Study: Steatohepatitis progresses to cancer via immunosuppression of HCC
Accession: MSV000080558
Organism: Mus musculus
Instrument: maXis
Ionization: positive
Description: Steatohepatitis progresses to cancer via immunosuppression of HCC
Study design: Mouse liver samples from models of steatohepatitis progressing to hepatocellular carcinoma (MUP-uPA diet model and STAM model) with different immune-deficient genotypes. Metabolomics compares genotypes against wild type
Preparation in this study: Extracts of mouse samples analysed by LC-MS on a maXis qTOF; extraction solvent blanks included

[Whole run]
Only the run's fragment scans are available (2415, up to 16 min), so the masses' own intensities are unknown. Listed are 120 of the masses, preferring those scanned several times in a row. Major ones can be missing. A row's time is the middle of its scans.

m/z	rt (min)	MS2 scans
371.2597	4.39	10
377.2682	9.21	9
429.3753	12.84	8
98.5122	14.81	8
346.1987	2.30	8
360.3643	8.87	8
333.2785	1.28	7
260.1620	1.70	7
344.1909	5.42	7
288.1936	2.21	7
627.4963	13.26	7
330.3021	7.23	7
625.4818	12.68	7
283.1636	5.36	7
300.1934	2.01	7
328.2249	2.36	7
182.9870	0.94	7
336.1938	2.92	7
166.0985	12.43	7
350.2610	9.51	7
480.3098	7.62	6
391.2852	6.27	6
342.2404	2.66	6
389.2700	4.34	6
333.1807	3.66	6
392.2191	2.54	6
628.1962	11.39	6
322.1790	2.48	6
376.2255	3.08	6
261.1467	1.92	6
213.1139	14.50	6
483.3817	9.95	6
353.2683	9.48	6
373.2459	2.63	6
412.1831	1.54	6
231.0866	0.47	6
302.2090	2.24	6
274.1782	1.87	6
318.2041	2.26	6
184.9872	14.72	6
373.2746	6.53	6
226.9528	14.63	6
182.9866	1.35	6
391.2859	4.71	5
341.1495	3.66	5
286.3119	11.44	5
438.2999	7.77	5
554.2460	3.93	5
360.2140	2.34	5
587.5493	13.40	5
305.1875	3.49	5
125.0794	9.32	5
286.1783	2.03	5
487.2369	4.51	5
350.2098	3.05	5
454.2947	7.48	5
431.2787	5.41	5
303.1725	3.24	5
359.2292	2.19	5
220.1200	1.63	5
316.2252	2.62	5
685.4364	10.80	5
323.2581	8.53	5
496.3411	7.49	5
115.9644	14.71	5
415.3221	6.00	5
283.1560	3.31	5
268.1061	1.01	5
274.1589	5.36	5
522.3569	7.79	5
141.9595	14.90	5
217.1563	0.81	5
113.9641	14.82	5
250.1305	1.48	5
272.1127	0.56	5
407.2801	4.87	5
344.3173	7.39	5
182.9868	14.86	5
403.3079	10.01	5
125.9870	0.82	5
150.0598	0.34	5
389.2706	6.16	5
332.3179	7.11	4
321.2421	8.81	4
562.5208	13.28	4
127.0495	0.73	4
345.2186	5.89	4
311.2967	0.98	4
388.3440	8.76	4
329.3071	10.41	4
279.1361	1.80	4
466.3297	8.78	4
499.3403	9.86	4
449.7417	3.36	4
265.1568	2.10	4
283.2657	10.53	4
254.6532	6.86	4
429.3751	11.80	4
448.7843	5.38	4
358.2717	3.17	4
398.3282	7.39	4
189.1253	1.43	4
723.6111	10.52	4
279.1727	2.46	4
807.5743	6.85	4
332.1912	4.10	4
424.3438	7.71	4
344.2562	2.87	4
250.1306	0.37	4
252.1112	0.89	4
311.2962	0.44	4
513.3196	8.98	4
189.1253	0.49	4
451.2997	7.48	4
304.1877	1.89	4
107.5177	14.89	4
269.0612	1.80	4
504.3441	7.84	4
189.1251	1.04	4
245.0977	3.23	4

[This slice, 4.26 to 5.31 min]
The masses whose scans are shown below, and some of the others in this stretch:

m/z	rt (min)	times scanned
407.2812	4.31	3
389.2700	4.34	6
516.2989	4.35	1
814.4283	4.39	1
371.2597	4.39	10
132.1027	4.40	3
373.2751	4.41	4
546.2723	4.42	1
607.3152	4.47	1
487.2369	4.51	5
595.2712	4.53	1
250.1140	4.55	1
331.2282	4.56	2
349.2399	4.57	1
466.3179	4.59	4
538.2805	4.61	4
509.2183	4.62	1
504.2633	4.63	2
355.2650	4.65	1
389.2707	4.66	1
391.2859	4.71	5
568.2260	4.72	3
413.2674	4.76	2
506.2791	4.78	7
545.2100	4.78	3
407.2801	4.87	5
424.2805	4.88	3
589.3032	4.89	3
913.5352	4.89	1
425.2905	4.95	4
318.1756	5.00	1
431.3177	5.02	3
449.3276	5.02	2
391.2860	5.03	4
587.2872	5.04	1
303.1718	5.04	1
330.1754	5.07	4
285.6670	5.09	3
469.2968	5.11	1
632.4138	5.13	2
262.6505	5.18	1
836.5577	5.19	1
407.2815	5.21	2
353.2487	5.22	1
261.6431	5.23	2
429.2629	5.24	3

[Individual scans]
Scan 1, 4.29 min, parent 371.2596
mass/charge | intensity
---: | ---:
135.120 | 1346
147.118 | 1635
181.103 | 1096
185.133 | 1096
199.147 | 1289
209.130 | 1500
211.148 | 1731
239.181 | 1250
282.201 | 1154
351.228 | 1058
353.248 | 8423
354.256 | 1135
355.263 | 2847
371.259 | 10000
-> Best ion formula, uncertain: C24H35O3+. May be an in-source fragment. Confidence 0.87.
Peak assignments:
  147.118 C11H15+
  181.103 C14H13+ loss of C10H22O3
  185.133 C14H17+ loss of C10H18O3
  199.147 C15H19+ loss of C9H16O3
  211.148 C16H19+ loss of C8H16O3
  239.181 C18H23+ loss of C6H12O3
  353.248 C24H33O2+ loss of H2O
  371.259 C24H35O3+ (precursor)

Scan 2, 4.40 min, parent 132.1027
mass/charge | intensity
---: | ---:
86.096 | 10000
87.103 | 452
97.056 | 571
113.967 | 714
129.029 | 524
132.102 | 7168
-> C6H14NO2+; most likely C6H13NO2 as [M+H]+. No structure assigned. Confidence 0.98.
Chance of each structure for C6H13NO2 [M+H]+:
  Leucine, CC(C)CC(N)C(=O)O: 30%
  other: 70%
Peak assignments:
  86.096 C5H12N+ loss of CH2O2
  132.102 C6H14NO2+ (precursor)

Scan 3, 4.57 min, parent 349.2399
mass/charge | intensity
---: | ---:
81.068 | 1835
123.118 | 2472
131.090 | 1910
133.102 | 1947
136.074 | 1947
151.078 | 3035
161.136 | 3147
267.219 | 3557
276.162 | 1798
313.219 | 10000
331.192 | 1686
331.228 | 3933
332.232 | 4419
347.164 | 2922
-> Composition C21H33O4+; not identified further. This scan alone may not settle the call. Much of the strong signal is not assigned to this ion.

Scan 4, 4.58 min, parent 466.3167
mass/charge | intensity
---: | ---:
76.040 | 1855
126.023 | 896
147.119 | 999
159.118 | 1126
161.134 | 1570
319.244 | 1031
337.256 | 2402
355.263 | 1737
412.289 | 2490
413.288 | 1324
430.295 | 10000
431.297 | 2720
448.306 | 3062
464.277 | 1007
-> [M+H]+ of C26H43NO6. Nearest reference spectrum glycohyocholic acid, C12(C)CCC(O)CC1C(O)C(O)C1C3CCC(C(C)CCC(=O)NCC(=O)O)C3(C)CCC12; the fit is partial, so an isomer is as likely. The isomer glycocholic acid (CC(CCC(=O)NCC(=O)O)C1CCC2C3C(O)CC4CC(O)CCC4(C)C3CC(O)C12C) fits about as well.
Peak assignments:
  76.040 C2H6NO2+
  337.256 C17H37O6+ loss of C9H7N
  355.263 C24H35O2+
  413.288 C23H41O6+ loss of C3H3N
  430.295 C26H40NO4+ loss of 2 H2O
  448.306 C26H42NO5+ loss of H2O

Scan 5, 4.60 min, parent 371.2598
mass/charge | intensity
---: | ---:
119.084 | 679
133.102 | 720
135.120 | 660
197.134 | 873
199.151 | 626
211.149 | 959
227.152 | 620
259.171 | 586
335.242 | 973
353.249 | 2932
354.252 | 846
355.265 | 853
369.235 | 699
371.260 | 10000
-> Composition C24H35O3+; not identified further. Confidence 0.94.
Peak assignments:
  119.084 C9H11+
  133.102 C10H13+
  197.134 C15H17+ loss of C9H18O3
  211.149 C16H19+ loss of C8H16O3
  259.171 C17H23O2+ loss of C7H12O
  353.249 C24H33O2+ loss of H2O
  371.260 C24H35O3+ (precursor)

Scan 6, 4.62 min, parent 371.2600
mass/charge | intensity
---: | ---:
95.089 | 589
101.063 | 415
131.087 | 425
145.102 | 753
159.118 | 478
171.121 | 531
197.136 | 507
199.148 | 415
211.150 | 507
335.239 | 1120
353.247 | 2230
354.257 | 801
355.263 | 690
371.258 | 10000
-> Composition C24H35O3+; not identified further. Confidence 0.95.
Peak assignments:
  145.102 C11H13+
  159.118 C12H15+
  199.148 C15H19+ loss of C9H16O3
  211.150 C16H19+ loss of C8H16O3
  335.239 C24H31O+ loss of 2 H2O
  353.247 C24H33O2+ loss of H2O
  371.258 C24H35O3+ (precursor)

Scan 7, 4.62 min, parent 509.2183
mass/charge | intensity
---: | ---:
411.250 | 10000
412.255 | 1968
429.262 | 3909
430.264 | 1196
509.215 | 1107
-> C24H38NaO8S+; most likely C24H38O8S as [M+Na]+. No structure assigned. Confidence 0.97.
Chance of each structure for C24H38O8S [M+Na]+:
  CC(CCC(=O)O)C1CCC2C3C(O)CC4CC(OS(=O)(=O)O)CCC4(C)C3CC(=O)C12C (in silico): 13%
  CC(CCC(=O)O)C1CCC2C3C(OS(=O)(=O)O)CC4CC(=O)CCC4(C)C3CC(O)C12C: 13%
  CC(CCC(=O)O)C1CCC2C3C(=O)CC4CC(O)CCC4(C)C3CC(OS(=O)(=O)O)C12C (in silico): 3%
  other: 71%
Peak assignments:
  411.250 C24H36NaO4+ loss of H2O4S
  429.262 C24H38NaO5+ loss of SO3
  509.215 C24H38NaO8S+ (precursor)

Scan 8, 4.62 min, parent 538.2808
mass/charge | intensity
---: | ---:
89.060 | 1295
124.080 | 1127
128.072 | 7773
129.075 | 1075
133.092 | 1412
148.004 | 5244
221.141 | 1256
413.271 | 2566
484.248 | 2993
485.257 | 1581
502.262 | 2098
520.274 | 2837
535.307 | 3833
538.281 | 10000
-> Composition C26H45NNaO7S+; not identified further. Confidence 0.91. Class: Steroids and steroid derivatives.
Peak assignments:
  128.072 C6H10NO2+
  520.274 C26H43NNaO6S+ loss of H2O
  538.281 C26H45NNaO7S+ (precursor)

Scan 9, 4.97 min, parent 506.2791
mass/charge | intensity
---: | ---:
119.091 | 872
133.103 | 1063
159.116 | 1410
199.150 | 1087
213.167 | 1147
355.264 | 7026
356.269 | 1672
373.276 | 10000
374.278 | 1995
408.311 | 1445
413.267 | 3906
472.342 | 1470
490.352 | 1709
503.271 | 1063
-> Best ion formula, uncertain: C24H44NO8S+. Confidence 0.57. Class: Steroids and steroid derivatives.
Peak assignments:
  133.103 C7H17S+
  159.116 C12H15+
  213.167 C13H25S+
  355.264 C21H39O2S+ loss of C3H5NO6
  373.276 C21H41O3S+ loss of C3H3NO5
  408.311 C24H42NO4+ loss of H2O4S
  413.267 C23H41O4S+ loss of CH3NO4

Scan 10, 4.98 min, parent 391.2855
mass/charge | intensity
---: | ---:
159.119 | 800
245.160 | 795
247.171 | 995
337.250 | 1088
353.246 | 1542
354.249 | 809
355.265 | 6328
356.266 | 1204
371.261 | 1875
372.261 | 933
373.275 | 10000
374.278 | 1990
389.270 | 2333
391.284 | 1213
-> Composition C24H39O4+; not identified further. Confidence 1.00. Class: Steroids and steroid derivatives.
Peak assignments:
  247.171 C16H23O2+ loss of C8H16O2
  337.250 C24H33O+ loss of 3 H2O
  355.265 C24H35O2+ loss of 2 H2O
  373.275 C24H37O3+ loss of H2O
  391.284 C24H39O4+ (precursor)

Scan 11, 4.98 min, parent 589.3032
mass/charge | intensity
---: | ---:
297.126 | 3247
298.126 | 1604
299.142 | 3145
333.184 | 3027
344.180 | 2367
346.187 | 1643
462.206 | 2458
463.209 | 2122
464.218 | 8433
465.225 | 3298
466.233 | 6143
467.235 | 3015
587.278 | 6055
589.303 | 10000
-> C33H41N4O6+; most likely C33H40N4O6 as [M+H]+. No structure assigned. Confidence 0.78. Class: Tetrapyrroles and derivatives. This scan alone may not settle the call.
Chance of each structure for C33H40N4O6 [M+H]+:
  CC=C1C(=CC2=NC(=Cc3[nH]c(CC4NC(=O)C(CC)=C4C)c(C)c3CCC(=O)O)C(CCC(=O)O)=C2C)NC(=O)C1C (in silico): 10%
  other: 90%
Peak assignments:
  297.126 C22H17O+
  298.126 C14H20NO6+
  344.180 C15H26N3O6+
  463.209 C28H31O6+ loss of C5H10N4
  465.225 C28H33O6+ loss of C5H8N4
  589.303 C33H41N4O6+ (precursor)

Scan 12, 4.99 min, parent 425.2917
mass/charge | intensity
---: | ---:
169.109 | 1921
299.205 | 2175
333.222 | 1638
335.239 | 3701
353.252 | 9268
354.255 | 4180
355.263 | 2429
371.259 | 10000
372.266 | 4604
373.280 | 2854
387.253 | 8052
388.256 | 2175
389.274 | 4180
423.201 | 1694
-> Best ion formula, uncertain: C24H41O6+.

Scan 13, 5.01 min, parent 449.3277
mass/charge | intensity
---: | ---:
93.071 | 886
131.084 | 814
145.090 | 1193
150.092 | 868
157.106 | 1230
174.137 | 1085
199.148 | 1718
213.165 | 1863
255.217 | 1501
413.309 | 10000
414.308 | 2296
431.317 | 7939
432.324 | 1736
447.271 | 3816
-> Best ion formula, uncertain: C27H45O5+. Confidence 0.79.
Peak assignments:
  93.071 C7H9+
  131.084 C10H11+
  199.148 C15H19+
  213.165 C16H21+
  413.309 C27H41O3+ loss of 2 H2O
  431.317 C27H43O4+ loss of H2O

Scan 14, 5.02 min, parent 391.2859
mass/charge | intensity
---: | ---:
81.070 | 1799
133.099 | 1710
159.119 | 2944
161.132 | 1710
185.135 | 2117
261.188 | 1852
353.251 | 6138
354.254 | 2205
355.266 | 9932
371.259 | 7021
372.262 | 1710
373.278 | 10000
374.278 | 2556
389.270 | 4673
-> Composition C24H39O4+; not identified further.

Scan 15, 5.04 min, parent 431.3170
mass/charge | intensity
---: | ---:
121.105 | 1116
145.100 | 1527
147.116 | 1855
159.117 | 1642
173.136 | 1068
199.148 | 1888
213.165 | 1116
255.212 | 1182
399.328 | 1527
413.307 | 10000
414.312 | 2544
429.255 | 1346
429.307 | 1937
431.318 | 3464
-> Composition C27H43O4+; not identified further. Confidence 0.97.
Peak assignments:
  145.100 C11H13+
  147.116 C11H15+
  159.117 C12H15+
  199.148 C15H19+
  213.165 C16H21+
  255.212 C19H27+ loss of C8H16O4
  413.307 C27H41O3+ loss of H2O
  431.318 C27H43O4+ (precursor)

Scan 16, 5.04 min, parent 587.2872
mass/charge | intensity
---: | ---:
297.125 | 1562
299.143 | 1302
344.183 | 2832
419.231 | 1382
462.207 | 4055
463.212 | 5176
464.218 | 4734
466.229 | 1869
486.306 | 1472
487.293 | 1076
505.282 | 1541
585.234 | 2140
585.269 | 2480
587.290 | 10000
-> Best ion formula, uncertain: C33H39N4O6+. This spectrum alone may not be enough to confirm it. Confidence 0.62.
Chance of each structure for C33H38N4O6 [M+H]+:
  C=CC1=C(C)C(Cc2[nH]c(C=c3[nH]c(=CC4=NC(=O)C(C)C4=CC)c(C)c3CCC(=O)O)c(CCC(=O)O)c2C)NC1=O: 25%
  other: 75%
Peak assignments:
  299.143 C22H19O+
  462.207 C31H28NO3+
  463.212 C28H31O6+ loss of C5H8N4
  466.229 C26H32N3O5+ loss of C7H7NO
  487.293 C31H39N2O3+ loss of C2N2O3
  505.282 C29H37N4O4+ loss of C4H2O2
  587.290 C33H39N4O6+ (precursor)

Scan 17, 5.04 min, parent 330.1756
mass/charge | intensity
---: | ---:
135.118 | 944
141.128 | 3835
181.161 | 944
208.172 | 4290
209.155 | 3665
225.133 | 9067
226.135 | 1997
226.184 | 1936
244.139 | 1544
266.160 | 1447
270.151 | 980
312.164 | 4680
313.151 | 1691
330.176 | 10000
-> C16H28NO4S+; most likely C16H27NO4S as [M+H]+. No structure assigned. Confidence 0.88. Class: Carboxylic acids and derivatives.
Peak assignments:
  135.118 C10H15+ loss of C6H13NO4S
  141.128 C9H17O+ loss of C7H11NO3S
  209.155 C13H21O2+ loss of C3H7NO2S
  225.133 C13H21OS+ loss of C3H7NO3
  244.139 C12H22NO2S+ loss of C4H6O2
  266.160 C15H24NOS+ loss of CH2O2 + H2O
  270.151 C14H24NO2S+ loss of C2H4O2
  312.164 C16H26NO3S+ loss of H2O
  330.176 C16H28NO4S+ (precursor)

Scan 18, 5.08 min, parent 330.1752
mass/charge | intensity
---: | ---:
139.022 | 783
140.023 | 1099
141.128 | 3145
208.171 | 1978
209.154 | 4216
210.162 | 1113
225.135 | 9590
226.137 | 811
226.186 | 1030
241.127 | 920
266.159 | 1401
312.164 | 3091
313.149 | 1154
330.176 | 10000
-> C16H28NO4S+; most likely C16H27NO4S as [M+H]+. No structure assigned. Confidence 0.87. Class: Carboxylic acids and derivatives.
Peak assignments:
  139.022 C7H7OS+ loss of C9H21NO3
  141.128 C9H17O+ loss of C7H11NO3S
  208.171 C13H22NO+ loss of C3H6O3S
  209.154 C13H21O2+ loss of C3H7NO2S
  241.127 C13H21O2S+ loss of C3H7NO2
  266.159 C15H24NOS+ loss of CH2O2 + H2O
  312.164 C16H26NO3S+ loss of H2O
  313.149 C16H25O4S+ loss of NH3
  330.176 C16H28NO4S+ (precursor)

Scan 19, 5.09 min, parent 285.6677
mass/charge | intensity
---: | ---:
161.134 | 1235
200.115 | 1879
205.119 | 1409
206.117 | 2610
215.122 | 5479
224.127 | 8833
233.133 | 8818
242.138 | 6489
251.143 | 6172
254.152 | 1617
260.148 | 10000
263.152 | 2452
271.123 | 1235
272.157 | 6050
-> Not annotated.

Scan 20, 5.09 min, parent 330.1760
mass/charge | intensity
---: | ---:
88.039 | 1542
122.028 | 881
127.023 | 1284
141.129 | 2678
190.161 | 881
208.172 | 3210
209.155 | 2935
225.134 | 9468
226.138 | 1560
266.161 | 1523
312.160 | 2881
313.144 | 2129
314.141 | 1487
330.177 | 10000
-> Losses from the precursor: CH2O2 + H2O to 266.161. Fragments with one fitting formula: 141.129 C9H17O+, 88.039 C3H6NO2+.

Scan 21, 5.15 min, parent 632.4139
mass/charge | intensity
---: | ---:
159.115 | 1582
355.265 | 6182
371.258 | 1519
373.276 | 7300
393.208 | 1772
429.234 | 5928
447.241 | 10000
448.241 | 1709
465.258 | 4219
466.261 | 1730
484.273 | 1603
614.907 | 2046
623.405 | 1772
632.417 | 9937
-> Best ion formula, uncertain: C36H58NO8+. This scan alone may not settle the call. Confidence 0.76.
Peak assignments:
  159.115 C12H15+
  355.265 C24H35O2+
  371.258 C24H35O3+
  373.276 C24H37O3+
  447.241 C25H35O7+ loss of C11H23NO
  632.417 C36H58NO8+ (precursor)

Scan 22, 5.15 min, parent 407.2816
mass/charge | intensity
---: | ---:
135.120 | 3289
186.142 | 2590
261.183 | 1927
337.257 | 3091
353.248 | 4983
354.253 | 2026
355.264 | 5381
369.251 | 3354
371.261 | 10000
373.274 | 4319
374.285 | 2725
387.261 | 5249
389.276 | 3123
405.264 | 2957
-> Composition C24H39O5+; not identified further. This scan alone may not settle the call.

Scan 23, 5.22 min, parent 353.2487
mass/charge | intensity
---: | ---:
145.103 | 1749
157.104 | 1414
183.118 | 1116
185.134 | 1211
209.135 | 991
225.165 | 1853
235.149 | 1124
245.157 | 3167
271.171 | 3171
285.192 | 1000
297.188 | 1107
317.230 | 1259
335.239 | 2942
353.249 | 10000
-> Composition C24H33O2+; not identified further. May be an in-source fragment. Confidence 1.00.
Peak assignments:
  145.103 C11H13+
  183.118 C14H15+ loss of C10H18O2
  185.134 C14H17+ loss of C10H16O2
  225.165 C17H21+ loss of C7H12O2
  235.149 C18H19+ loss of C6H14O2
  271.171 C18H23O2+ loss of C6H10
  297.188 C20H25O2+ loss of C4H8
  335.239 C24H31O+ loss of H2O
  353.249 C24H33O2+ (precursor)

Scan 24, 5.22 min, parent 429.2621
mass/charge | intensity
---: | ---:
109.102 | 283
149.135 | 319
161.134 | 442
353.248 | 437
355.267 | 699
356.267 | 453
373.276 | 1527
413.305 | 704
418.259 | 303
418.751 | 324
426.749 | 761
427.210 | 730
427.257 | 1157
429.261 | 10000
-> Composition C24H38NaO5+; not identified further. This ion alone may not settle the call.

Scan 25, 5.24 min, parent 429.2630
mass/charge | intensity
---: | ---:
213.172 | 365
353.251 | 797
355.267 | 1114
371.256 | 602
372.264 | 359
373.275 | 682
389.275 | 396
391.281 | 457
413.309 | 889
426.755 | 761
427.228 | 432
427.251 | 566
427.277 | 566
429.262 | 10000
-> Composition C24H38NaO5+; not identified further. This ion alone may not settle the call.

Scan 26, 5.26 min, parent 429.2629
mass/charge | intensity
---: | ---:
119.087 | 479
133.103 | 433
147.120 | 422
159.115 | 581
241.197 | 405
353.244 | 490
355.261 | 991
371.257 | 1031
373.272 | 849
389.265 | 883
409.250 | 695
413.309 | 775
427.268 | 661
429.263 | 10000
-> Composition C24H38NaO5+; not identified further. This ion alone may not settle the call.

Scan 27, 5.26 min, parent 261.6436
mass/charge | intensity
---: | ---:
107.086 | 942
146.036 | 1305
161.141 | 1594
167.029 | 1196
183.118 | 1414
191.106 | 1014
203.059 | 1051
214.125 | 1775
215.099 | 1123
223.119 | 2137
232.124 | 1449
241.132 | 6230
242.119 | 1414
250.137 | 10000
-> Unassigned.

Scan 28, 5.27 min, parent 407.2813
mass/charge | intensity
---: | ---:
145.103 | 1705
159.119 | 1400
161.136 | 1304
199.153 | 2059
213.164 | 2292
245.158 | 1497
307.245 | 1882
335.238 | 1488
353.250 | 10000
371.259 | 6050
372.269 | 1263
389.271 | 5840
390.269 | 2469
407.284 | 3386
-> Tentative: 3-alpha-7-beta-12-keto (C24H38O5, [M+H]+), C12(C)C(=O)CC3C(C(O)CC4CC(O)CCC43C)C1CCC2C(C)CCC(=O)O, or a close isomer. Compound class: Lipids and lipid-like molecules / Steroids and steroid derivatives.
Peak assignments:
  213.164 C16H21+ loss of C8H18O5
  307.245 C16H35O5+ loss of C8H4
  335.238 C24H31O+
  353.250 C24H33O2+ loss of 3 H2O
  371.259 C24H35O3+ loss of 2 H2O
  389.271 C24H37O4+ loss of H2O

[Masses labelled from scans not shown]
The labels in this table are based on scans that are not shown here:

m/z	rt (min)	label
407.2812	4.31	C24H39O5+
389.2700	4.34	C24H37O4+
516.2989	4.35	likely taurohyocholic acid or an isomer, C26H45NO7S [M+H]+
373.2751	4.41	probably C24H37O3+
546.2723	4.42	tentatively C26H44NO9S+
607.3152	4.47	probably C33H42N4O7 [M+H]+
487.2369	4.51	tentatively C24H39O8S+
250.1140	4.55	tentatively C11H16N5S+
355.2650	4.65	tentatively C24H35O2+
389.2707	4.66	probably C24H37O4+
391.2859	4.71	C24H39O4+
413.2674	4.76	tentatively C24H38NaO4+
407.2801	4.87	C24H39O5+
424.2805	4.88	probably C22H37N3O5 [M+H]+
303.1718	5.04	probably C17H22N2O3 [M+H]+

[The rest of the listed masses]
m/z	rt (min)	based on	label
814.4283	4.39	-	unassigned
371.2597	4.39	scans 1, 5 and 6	tentatively C24H35O3+
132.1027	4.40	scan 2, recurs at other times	probably C6H13NO2 [M+H]+ (perhaps background, or a peak's tail)
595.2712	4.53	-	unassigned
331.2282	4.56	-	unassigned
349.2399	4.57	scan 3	probably C21H33O4+ (the spectrum may be mixed)
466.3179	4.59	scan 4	tentatively glycohyocholic acid or an isomer, C26H43NO6 [M+H]+
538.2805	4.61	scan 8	C26H45NNaO7S+
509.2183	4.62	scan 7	probably C24H38O8S [M+Na]+
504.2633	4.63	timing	probably [M+NH4]+ of the molecule that gives 509.2183 (C24H38O8S)
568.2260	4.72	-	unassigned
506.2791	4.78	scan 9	tentatively C24H44NO8S+
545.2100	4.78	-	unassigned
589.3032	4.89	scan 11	probably C33H40N4O6 [M+H]+
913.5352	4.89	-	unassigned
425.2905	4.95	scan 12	tentatively C24H41O6+
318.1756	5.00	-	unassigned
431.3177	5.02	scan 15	C27H43O4+
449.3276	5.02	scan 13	tentatively C27H45O5+
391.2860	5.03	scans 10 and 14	C24H39O4+
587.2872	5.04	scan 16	tentatively C33H39N4O6+
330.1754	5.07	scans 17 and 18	probably C16H27NO4S [M+H]+
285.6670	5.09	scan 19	unassigned
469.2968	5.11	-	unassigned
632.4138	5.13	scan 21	tentatively C36H58NO8+
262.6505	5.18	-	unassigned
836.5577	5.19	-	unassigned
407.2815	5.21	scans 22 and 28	tentatively 3-alpha-7-beta-12-keto or an isomer, C24H38O5 [M+H]+
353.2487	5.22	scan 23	C24H33O2+
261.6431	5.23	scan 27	unassigned
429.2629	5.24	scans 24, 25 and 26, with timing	probably [M+Na]+ of the molecule that gives 407.2815 (tentatively 3-alpha-7-beta-12-keto or an isomer)

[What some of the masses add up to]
- At 4.62 min, 2 masses probably come from one molecule, C24H38O8S: 509.2183 [M+Na]+ and 504.2633 [M+NH4]+.
- At 5.21 min, 2 masses probably come from one molecule, tentatively 3-alpha-7-beta-12-keto or an isomer (C24H38O5): 407.2815 [M+H]+ and 429.2629 [M+Na]+.